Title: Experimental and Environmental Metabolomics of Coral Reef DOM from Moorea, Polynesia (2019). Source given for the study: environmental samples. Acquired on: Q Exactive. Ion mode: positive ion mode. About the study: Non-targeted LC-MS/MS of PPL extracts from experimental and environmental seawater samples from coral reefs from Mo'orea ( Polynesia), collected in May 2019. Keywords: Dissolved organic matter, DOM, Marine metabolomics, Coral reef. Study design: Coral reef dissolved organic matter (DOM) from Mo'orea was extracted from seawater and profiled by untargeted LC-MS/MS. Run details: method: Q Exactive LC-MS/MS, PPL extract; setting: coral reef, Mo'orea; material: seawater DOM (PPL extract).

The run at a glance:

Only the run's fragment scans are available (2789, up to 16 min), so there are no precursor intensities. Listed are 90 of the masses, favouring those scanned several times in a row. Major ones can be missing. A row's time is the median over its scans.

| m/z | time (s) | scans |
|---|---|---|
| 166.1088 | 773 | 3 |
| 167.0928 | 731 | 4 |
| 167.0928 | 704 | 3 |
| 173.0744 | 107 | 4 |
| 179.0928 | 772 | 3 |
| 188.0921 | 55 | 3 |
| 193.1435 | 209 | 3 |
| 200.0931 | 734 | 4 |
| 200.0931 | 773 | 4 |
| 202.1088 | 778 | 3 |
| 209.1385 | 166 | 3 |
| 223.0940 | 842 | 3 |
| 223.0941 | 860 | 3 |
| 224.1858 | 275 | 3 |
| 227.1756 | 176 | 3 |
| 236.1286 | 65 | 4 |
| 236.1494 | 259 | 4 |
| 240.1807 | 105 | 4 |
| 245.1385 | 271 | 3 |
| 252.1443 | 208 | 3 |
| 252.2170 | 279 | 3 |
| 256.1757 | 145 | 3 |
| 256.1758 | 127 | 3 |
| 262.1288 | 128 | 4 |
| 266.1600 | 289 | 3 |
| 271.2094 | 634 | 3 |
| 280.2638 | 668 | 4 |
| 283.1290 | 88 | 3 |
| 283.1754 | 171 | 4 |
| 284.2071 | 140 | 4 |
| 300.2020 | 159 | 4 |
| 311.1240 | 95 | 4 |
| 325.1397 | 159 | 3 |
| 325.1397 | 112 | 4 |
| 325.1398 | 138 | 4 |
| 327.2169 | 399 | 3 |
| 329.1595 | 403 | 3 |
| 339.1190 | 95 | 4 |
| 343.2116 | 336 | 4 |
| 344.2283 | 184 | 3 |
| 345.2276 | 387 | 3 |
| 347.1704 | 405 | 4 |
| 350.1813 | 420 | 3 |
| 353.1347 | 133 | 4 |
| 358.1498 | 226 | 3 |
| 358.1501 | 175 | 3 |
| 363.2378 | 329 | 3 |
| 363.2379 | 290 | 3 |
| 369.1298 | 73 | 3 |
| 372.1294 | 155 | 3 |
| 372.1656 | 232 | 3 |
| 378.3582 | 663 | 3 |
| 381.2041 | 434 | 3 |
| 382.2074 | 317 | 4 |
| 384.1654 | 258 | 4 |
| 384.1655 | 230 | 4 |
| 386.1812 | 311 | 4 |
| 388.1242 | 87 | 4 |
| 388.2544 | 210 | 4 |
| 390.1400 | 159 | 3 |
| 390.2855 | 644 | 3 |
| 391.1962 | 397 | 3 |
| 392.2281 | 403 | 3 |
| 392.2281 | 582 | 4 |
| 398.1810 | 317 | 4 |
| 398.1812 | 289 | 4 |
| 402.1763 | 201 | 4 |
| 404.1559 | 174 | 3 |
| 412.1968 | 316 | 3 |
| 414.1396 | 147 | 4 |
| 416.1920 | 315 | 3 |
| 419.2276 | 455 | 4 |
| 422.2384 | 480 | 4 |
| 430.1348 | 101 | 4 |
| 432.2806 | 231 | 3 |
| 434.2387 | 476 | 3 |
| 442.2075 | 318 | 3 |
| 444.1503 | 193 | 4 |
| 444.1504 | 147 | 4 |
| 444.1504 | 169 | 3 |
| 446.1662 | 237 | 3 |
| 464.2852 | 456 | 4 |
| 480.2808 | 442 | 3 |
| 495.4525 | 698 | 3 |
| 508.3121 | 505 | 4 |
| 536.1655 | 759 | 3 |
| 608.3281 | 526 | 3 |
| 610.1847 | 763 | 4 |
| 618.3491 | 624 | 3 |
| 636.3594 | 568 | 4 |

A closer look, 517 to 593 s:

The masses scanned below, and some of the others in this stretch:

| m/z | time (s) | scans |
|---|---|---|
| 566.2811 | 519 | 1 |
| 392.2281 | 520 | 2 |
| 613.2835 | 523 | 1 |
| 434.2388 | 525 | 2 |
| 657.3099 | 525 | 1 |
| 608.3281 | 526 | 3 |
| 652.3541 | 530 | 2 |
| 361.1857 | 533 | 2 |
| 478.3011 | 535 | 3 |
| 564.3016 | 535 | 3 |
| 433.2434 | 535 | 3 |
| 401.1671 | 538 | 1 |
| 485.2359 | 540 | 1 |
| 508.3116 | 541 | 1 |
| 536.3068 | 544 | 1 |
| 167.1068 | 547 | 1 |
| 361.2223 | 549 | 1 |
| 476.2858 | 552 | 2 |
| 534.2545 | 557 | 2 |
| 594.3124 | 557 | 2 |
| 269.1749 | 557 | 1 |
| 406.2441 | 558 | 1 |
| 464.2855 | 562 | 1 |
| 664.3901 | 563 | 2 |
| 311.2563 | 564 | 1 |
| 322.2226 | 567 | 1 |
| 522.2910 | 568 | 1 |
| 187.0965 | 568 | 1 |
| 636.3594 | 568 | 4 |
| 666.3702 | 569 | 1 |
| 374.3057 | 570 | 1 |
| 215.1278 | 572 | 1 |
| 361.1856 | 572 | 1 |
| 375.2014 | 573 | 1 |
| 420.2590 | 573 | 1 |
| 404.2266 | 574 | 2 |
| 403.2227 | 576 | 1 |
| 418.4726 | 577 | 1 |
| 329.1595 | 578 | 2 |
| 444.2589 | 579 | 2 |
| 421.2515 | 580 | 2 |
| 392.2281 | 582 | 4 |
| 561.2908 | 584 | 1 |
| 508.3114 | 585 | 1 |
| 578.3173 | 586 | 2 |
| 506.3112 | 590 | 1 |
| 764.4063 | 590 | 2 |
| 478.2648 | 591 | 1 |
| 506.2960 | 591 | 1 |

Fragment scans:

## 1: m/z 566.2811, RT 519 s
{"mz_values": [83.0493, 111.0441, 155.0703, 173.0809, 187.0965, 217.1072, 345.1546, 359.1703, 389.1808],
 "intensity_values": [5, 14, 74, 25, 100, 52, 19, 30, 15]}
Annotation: Likely formula C25H40O13 ([M+NH4]+, ion C25H44NO13+).
Peak assignments:
389.1808: C18H29O9+
359.1703: C17H27O8+
345.1546: C16H25O8+
217.1072: C10H17O5+
187.0965: C9H15O4+
173.0809: C8H13O4+
155.0703: C8H11O3+
111.0441: C6H7O2+
83.0493: C5H7O+

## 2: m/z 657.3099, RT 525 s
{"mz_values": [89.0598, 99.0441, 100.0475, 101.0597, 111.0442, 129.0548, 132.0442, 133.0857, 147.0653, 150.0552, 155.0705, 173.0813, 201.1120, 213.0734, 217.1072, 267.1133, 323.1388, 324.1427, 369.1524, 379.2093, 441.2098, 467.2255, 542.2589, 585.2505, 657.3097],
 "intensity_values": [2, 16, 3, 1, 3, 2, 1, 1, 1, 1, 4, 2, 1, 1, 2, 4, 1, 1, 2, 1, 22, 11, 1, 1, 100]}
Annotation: Likely formula C30H50O14 ([M+Na]+, ion C30H50NaO14+). Likely class: Carboxylic acids and derivatives. Another ion of the same compound would help confirm this.
Peak assignments:
657.3097: precursor
467.2255: C22H36NaO9+
441.2098: C20H34NaO9+
379.2093: C19H32NaO6+
369.1524: C16H26NaO8+
217.1072: C10H17O5+
213.0734: C8H14NaO5+
201.1120: C10H17O4+
173.0813: C8H13O4+
155.0705: C8H11O3+
133.0857: C6H13O3+
111.0442: C6H7O2+
101.0597: C5H9O2+
99.0441: C5H7O2+
89.0598: C4H9O2+

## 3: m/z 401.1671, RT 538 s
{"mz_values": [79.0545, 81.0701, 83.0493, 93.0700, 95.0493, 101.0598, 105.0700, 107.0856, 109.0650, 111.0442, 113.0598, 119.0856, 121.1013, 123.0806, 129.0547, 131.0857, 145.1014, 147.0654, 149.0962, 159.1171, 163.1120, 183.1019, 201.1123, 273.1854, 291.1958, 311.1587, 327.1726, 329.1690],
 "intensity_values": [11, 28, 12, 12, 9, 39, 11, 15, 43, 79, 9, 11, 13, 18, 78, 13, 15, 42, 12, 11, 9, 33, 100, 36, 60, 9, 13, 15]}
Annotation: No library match. Ranked ion formulas (unconfirmed): C16H25N4O8+ 0.13. Low-mass fragments fit 163.1120 C11H15O+, 159.1171 C12H15+, 149.0962 C10H13O+, 145.1014 C11H13+, 131.0857 C10H11+, 123.0806 C8H11O+, 121.1013 C9H13+, 119.0856 C9H11+, 113.0598 C6H9O2+, 111.0442 C6H7O2+, 109.0650 C7H9O+, 107.0856 C8H11+, 105.0700 C8H9+, 101.0598 C5H9O2+, 95.0493 C6H7O+, 93.0700 C7H9+, 83.0493 C5H7O+, 81.0701 C6H9+, 79.0545 C6H7+.

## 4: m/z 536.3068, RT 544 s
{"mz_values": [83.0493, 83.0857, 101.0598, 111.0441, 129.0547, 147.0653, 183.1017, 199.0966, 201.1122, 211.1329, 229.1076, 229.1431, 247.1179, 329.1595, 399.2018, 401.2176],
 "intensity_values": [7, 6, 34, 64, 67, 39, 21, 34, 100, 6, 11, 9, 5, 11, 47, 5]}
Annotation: Likely formula C25H42O11 ([M+NH4]+, ion C25H46NO11+).
Peak assignments:
401.2176: C20H33O8+
329.1595: C16H25O7+
247.1179: C11H19O6+
229.1431: C12H21O4+
229.1076: C11H17O5+
211.1329: C12H19O3+
201.1122: C10H17O4+
199.0966: C10H15O4+
183.1017: C10H15O3+
111.0441: C6H7O2+
101.0598: C5H9O2+
83.0857: C6H11+
83.0493: C5H7O+

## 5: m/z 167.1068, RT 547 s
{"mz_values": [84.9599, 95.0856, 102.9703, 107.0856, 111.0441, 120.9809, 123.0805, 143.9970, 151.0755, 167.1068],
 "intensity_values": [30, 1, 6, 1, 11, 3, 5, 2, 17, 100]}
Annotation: Likely formula C10H14O2 ([M+H]+, ion C10H15O2+).

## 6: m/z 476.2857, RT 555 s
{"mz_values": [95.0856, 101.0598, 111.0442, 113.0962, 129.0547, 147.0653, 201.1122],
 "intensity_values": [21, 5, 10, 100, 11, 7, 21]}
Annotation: Likely formula C23H38O9 ([M+NH4]+, ion C23H42NO9+).
Peak assignments:
201.1122: C10H17O4+
113.0962: C7H13O+
111.0442: C6H7O2+
101.0598: C5H9O2+
95.0856: C7H11+

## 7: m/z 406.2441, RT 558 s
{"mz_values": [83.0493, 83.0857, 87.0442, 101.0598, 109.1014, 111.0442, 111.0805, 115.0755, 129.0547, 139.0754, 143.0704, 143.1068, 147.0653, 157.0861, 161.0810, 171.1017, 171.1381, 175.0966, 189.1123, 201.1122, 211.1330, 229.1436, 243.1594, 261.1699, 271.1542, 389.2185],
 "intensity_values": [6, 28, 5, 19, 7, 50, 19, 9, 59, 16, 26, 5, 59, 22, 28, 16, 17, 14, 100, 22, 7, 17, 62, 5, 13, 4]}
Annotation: Tentatively 6-[7-(5-carboxypentanoyloxy)heptoxy]-6-oxohexanoic acid, O=C(O)CCCCC(=O)OCCCCCCCOC(=O)CCCCC(=O)O or a related isomer (C19H32O8, [M+NH4]+). Likely class: Carboxylic acids and derivatives.
Peak assignments:
389.2185: C19H33O8+ (NH3 lost)
271.1542: C14H23O5+
261.1699: C13H25O5+
243.1594: C13H23O4+
229.1436: C12H21O4+
211.1330: C12H19O3+
201.1122: C10H17O4+
189.1123: C9H17O4+
175.0966: C8H15O4+
171.1381: C10H19O2+
171.1017: C9H15O3+
161.0810: C7H13O4+
157.0861: C8H13O3+
143.1068: C8H15O2+
143.0704: C7H11O3+
139.0754: C8H11O2+
115.0755: C6H11O2+
111.0805: C7H11O+
111.0442: C6H7O2+
109.1014: C8H13+
101.0598: C5H9O2+
87.0442: C4H7O2+
83.0857: C6H11+
83.0493: C5H7O+

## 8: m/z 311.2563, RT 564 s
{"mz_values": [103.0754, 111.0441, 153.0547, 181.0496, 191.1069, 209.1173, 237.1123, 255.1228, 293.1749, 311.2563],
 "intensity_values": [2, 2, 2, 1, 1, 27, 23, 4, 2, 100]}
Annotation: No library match. No formula scored well. Low-mass fragments fit 111.0441 C6H7O2+, 103.0754 C5H11O2+.

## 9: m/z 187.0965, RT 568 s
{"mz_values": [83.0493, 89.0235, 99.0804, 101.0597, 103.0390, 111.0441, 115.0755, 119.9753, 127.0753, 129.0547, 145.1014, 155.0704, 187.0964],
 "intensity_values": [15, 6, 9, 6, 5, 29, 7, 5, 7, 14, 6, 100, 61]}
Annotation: Likely formula C9H14O4 ([M+H]+, ion C9H15O4+).
Peak assignments:
187.0964: precursor
155.0704: C8H11O3+ (CH4O lost)
127.0753: C7H11O2+ (C2H4O2 lost)
115.0755: C6H11O2+ (C3H4O2 lost)
111.0441: C6H7O2+ (C3H8O2 lost)
103.0390: C4H7O3+ (C5H8O lost)
101.0597: C5H9O2+ (C4H6O2 lost)
99.0804: C6H11O+ (C3H4O3 lost)
89.0235: C3H5O3+ (C6H10O lost)
83.0493: C5H7O+

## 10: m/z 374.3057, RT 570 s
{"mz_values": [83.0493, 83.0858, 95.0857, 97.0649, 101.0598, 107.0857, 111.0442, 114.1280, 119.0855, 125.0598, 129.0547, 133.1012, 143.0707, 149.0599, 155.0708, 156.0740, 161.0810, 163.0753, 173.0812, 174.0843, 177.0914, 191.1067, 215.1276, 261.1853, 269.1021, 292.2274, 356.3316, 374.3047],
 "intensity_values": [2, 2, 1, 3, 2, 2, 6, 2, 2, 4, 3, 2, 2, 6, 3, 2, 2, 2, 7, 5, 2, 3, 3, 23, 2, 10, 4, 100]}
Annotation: Best ion formula, uncertain: C24H40NO2+.
Peak assignments:
374.3047: precursor
292.2274: C18H30NO2+ (C6H10 lost)
261.1853: C17H25O2+
191.1067: C12H15O2+
177.0914: C11H13O2+
163.0753: C10H11O2+
149.0599: C9H9O2+
133.1012: C10H13+
125.0598: C7H9O2+
119.0855: C9H11+
114.1280: C7H16N+
111.0442: C6H7O2+
107.0857: C8H11+
101.0598: C5H9O2+
97.0649: C6H9O+
95.0857: C7H11+
83.0858: C6H11+
83.0493: C5H7O+

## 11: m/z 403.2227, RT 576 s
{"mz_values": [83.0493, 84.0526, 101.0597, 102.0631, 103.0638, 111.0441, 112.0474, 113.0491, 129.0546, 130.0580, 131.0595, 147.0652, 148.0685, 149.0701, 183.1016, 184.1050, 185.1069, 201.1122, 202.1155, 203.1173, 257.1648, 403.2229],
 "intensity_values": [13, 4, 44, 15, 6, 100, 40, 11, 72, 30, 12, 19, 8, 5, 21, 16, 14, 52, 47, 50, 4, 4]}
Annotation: Reads as magnesium adduct ion (MgC16H35N4O4S+).

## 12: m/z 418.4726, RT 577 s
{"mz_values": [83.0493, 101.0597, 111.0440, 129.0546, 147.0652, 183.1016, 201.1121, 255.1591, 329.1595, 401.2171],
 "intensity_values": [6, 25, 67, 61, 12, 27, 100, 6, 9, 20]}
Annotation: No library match. No formula scored well. Low-mass fragments fit 111.0440 C6H7O2+, 101.0597 C5H9O2+, 83.0493 C5H7O+.

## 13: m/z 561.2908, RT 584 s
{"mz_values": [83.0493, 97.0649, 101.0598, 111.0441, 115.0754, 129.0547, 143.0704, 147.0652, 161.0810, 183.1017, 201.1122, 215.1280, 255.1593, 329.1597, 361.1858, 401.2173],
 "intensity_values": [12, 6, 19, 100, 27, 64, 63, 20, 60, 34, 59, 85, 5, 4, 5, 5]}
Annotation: Likely formula C27H44O12 ([M+H]+, ion C27H45O12+). Likely class: Carboxylic acids and derivatives.
Peak assignments:
401.2173: C20H33O8+
361.1858: C17H29O8+
329.1597: C16H25O7+
255.1593: C14H23O4+
215.1280: C11H19O4+
201.1122: C10H17O4+
183.1017: C10H15O3+
161.0810: C7H13O4+
143.0704: C7H11O3+
115.0754: C6H11O2+
111.0441: C6H7O2+
101.0598: C5H9O2+
97.0649: C6H9O+
83.0493: C5H7O+

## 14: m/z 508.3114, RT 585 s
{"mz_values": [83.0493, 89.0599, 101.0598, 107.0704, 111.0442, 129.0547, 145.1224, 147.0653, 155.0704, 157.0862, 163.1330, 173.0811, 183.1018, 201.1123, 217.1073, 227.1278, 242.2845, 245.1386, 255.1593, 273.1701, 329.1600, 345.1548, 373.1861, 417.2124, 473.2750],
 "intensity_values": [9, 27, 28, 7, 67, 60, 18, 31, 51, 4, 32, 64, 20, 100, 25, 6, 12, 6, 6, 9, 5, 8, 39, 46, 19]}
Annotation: Likely formula C24H42O10 ([M+NH4]+, ion C24H46NO10+). Likely class: Carboxylic acids and derivatives.
Chance of each structure for C24H42O10 [M+NH4]+:
CCCCOCCOCCOC(=O)CCCCC(=O)OCCCCOC(=O)CCCCC(=O)O (in silico): 10%
none of these: 90%
Peak assignments:
473.2750: C24H41O9+ (H2O + NH3 lost)
273.1701: C14H25O5+
255.1593: C14H23O4+
245.1386: C12H21O5+
242.2845: C16H36N+
227.1278: C12H19O4+
217.1073: C10H17O5+
201.1123: C10H17O4+
183.1018: C10H15O3+
173.0811: C8H13O4+
163.1330: C8H19O3+
157.0862: C8H13O3+
155.0704: C8H11O3+
145.1224: C8H17O2+
111.0442: C6H7O2+
107.0704: C4H11O3+
101.0598: C5H9O2+
89.0599: C4H9O2+
83.0493: C5H7O+

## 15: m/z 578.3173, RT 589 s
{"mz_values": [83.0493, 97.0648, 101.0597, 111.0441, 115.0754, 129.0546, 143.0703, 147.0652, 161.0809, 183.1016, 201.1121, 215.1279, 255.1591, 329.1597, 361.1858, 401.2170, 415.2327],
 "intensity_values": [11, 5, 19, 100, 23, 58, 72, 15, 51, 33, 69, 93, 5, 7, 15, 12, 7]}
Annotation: Appears at about the same time as scan 13, and the two masses fit one molecule, C27H44O12, as [M+H]+ there and [M+NH4]+ here. So this ion is probably C27H48NO12+.
Chance of each structure for C27H44O12 [M+NH4]+:
COC(=O)CCCCC(=O)OCCCCOC(=O)CCCCC(=O)OCCCCOC(=O)CCCCC(=O)O (in silico): 15%
none of these: 85%
Peak assignments:
415.2327: C21H35O8+
401.2170: C20H33O8+
361.1858: C17H29O8+
329.1597: C16H25O7+
255.1591: C14H23O4+
215.1279: C11H19O4+
201.1121: C10H17O4+
183.1016: C10H15O3+
161.0809: C7H13O4+
143.0703: C7H11O3+
115.0754: C6H11O2+
111.0441: C6H7O2+
101.0597: C5H9O2+
97.0648: C6H9O+
83.0493: C5H7O+

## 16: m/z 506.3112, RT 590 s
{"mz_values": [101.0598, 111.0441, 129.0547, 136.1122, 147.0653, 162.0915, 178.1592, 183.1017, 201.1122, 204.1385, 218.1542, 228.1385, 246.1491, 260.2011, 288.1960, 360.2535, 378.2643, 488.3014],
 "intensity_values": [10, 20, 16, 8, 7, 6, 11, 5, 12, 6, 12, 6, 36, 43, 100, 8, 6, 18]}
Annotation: Likely formula C28H43NO7 ([M+H]+, ion C28H44NO7+).
Peak assignments:
488.3014: C28H42NO6+ (H2O lost)
378.2643: C22H36NO4+
360.2535: C22H34NO3+
288.1960: C18H26NO2+
260.2011: C17H26NO+
246.1491: C15H20NO2+
228.1385: C15H18NO+
218.1542: C14H20NO+
204.1385: C13H18NO+
201.1122: C10H17O4+
183.1017: C10H15O3+
178.1592: C12H20N+
162.0915: C10H12NO+
136.1122: C9H14N+
111.0441: C6H7O2+
101.0598: C5H9O2+

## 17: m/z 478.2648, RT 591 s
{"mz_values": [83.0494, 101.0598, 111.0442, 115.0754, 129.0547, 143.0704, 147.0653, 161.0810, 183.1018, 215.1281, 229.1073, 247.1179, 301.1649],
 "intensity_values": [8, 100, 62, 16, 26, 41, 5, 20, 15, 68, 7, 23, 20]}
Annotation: Likely formula C22H36O10 ([M+NH4]+, ion C22H40NO10+). Likely class: Carboxylic acids and derivatives.
Peak assignments:
301.1649: C15H25O6+
247.1179: C11H19O6+
229.1073: C11H17O5+
215.1281: C11H19O4+
183.1018: C10H15O3+
161.0810: C7H13O4+
143.0704: C7H11O3+
115.0754: C6H11O2+
111.0442: C6H7O2+
101.0598: C5H9O2+
83.0494: C5H7O+

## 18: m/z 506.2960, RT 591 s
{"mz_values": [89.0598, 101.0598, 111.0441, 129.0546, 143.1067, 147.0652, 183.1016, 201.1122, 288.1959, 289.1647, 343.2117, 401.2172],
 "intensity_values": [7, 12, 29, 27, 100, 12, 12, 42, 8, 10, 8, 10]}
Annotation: Likely formula C24H40O10 ([M+NH4]+, ion C24H44NO10+). Likely class: Carboxylic acids and derivatives.
Peak assignments:
401.2172: C20H33O8+
343.2117: C18H31O6+
289.1647: C14H25O6+
201.1122: C10H17O4+
183.1016: C10H15O3+
143.1067: C8H15O2+
111.0441: C6H7O2+
101.0598: C5H9O2+
89.0598: C4H9O2+

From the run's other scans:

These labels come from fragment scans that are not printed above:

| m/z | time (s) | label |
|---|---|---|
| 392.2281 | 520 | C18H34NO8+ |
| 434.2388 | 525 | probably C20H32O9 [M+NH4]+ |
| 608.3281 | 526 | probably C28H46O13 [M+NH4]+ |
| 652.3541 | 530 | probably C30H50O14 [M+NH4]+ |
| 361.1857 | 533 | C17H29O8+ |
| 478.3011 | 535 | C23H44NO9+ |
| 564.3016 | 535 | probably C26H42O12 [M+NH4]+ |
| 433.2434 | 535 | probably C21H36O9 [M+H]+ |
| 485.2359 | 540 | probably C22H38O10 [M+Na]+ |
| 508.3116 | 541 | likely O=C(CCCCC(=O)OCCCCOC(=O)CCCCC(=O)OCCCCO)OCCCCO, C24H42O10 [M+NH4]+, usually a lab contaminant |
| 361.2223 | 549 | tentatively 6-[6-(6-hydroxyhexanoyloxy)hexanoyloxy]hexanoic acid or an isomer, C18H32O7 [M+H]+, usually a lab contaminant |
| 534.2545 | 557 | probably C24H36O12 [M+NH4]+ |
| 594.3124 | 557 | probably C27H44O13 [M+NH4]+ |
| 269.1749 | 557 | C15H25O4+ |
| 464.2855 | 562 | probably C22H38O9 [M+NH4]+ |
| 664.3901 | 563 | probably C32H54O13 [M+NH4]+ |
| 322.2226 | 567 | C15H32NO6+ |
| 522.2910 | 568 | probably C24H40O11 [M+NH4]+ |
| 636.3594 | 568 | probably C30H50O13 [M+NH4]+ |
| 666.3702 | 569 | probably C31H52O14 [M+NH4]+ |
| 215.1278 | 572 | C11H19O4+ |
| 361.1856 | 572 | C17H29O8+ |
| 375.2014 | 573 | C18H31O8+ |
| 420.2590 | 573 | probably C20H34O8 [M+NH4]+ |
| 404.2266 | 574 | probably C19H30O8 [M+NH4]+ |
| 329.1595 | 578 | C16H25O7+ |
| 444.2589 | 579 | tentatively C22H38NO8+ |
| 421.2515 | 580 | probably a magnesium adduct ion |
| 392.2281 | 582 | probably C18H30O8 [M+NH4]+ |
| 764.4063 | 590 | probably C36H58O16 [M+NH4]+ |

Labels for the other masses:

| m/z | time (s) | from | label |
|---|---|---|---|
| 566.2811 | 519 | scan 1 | probably C25H40O13 [M+NH4]+ |
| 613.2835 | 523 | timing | probably [M+Na]+ of the molecule that gives 608.3281 (C28H46O13) |
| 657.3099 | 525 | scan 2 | probably C30H50O14 [M+Na]+ |
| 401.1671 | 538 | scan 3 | not assigned |
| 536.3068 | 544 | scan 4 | probably C25H42O11 [M+NH4]+ |
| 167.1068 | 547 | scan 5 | probably C10H14O2 [M+H]+ |
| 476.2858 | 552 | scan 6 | probably C23H38O9 [M+NH4]+ |
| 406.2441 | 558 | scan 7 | tentatively 6-[7-(5-carboxypentanoyloxy)heptoxy]-6-oxohexanoic acid or an isomer, C19H32O8 [M+NH4]+, usually a lab contaminant |
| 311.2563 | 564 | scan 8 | not assigned |
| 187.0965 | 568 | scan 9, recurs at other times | probably C9H14O4 [M+H]+ (perhaps background, or a peak's tail) |
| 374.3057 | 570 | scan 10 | tentatively C24H40NO2+ |
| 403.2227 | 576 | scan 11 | probably a magnesium adduct ion |
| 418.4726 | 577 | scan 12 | not assigned |
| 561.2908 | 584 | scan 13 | probably C27H44O12 [M+H]+ |
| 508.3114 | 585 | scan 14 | probably C24H42O10 [M+NH4]+ |
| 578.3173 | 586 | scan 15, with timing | probably [M+NH4]+ of the molecule that gives 561.2908 (C27H44O12) |
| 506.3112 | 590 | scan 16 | probably C28H43NO7 [M+H]+ |
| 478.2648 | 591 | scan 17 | probably C22H36O10 [M+NH4]+ |
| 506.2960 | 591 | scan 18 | probably C24H40O10 [M+NH4]+ |

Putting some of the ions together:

- At 526 s, 2 masses probably come from one molecule, C28H46O13: 608.3281 [M+NH4]+ and 613.2835 [M+Na]+.
- At 584 s, 2 masses probably come from one molecule, C27H44O12: 561.2908 [M+H]+ and 578.3173 [M+NH4]+.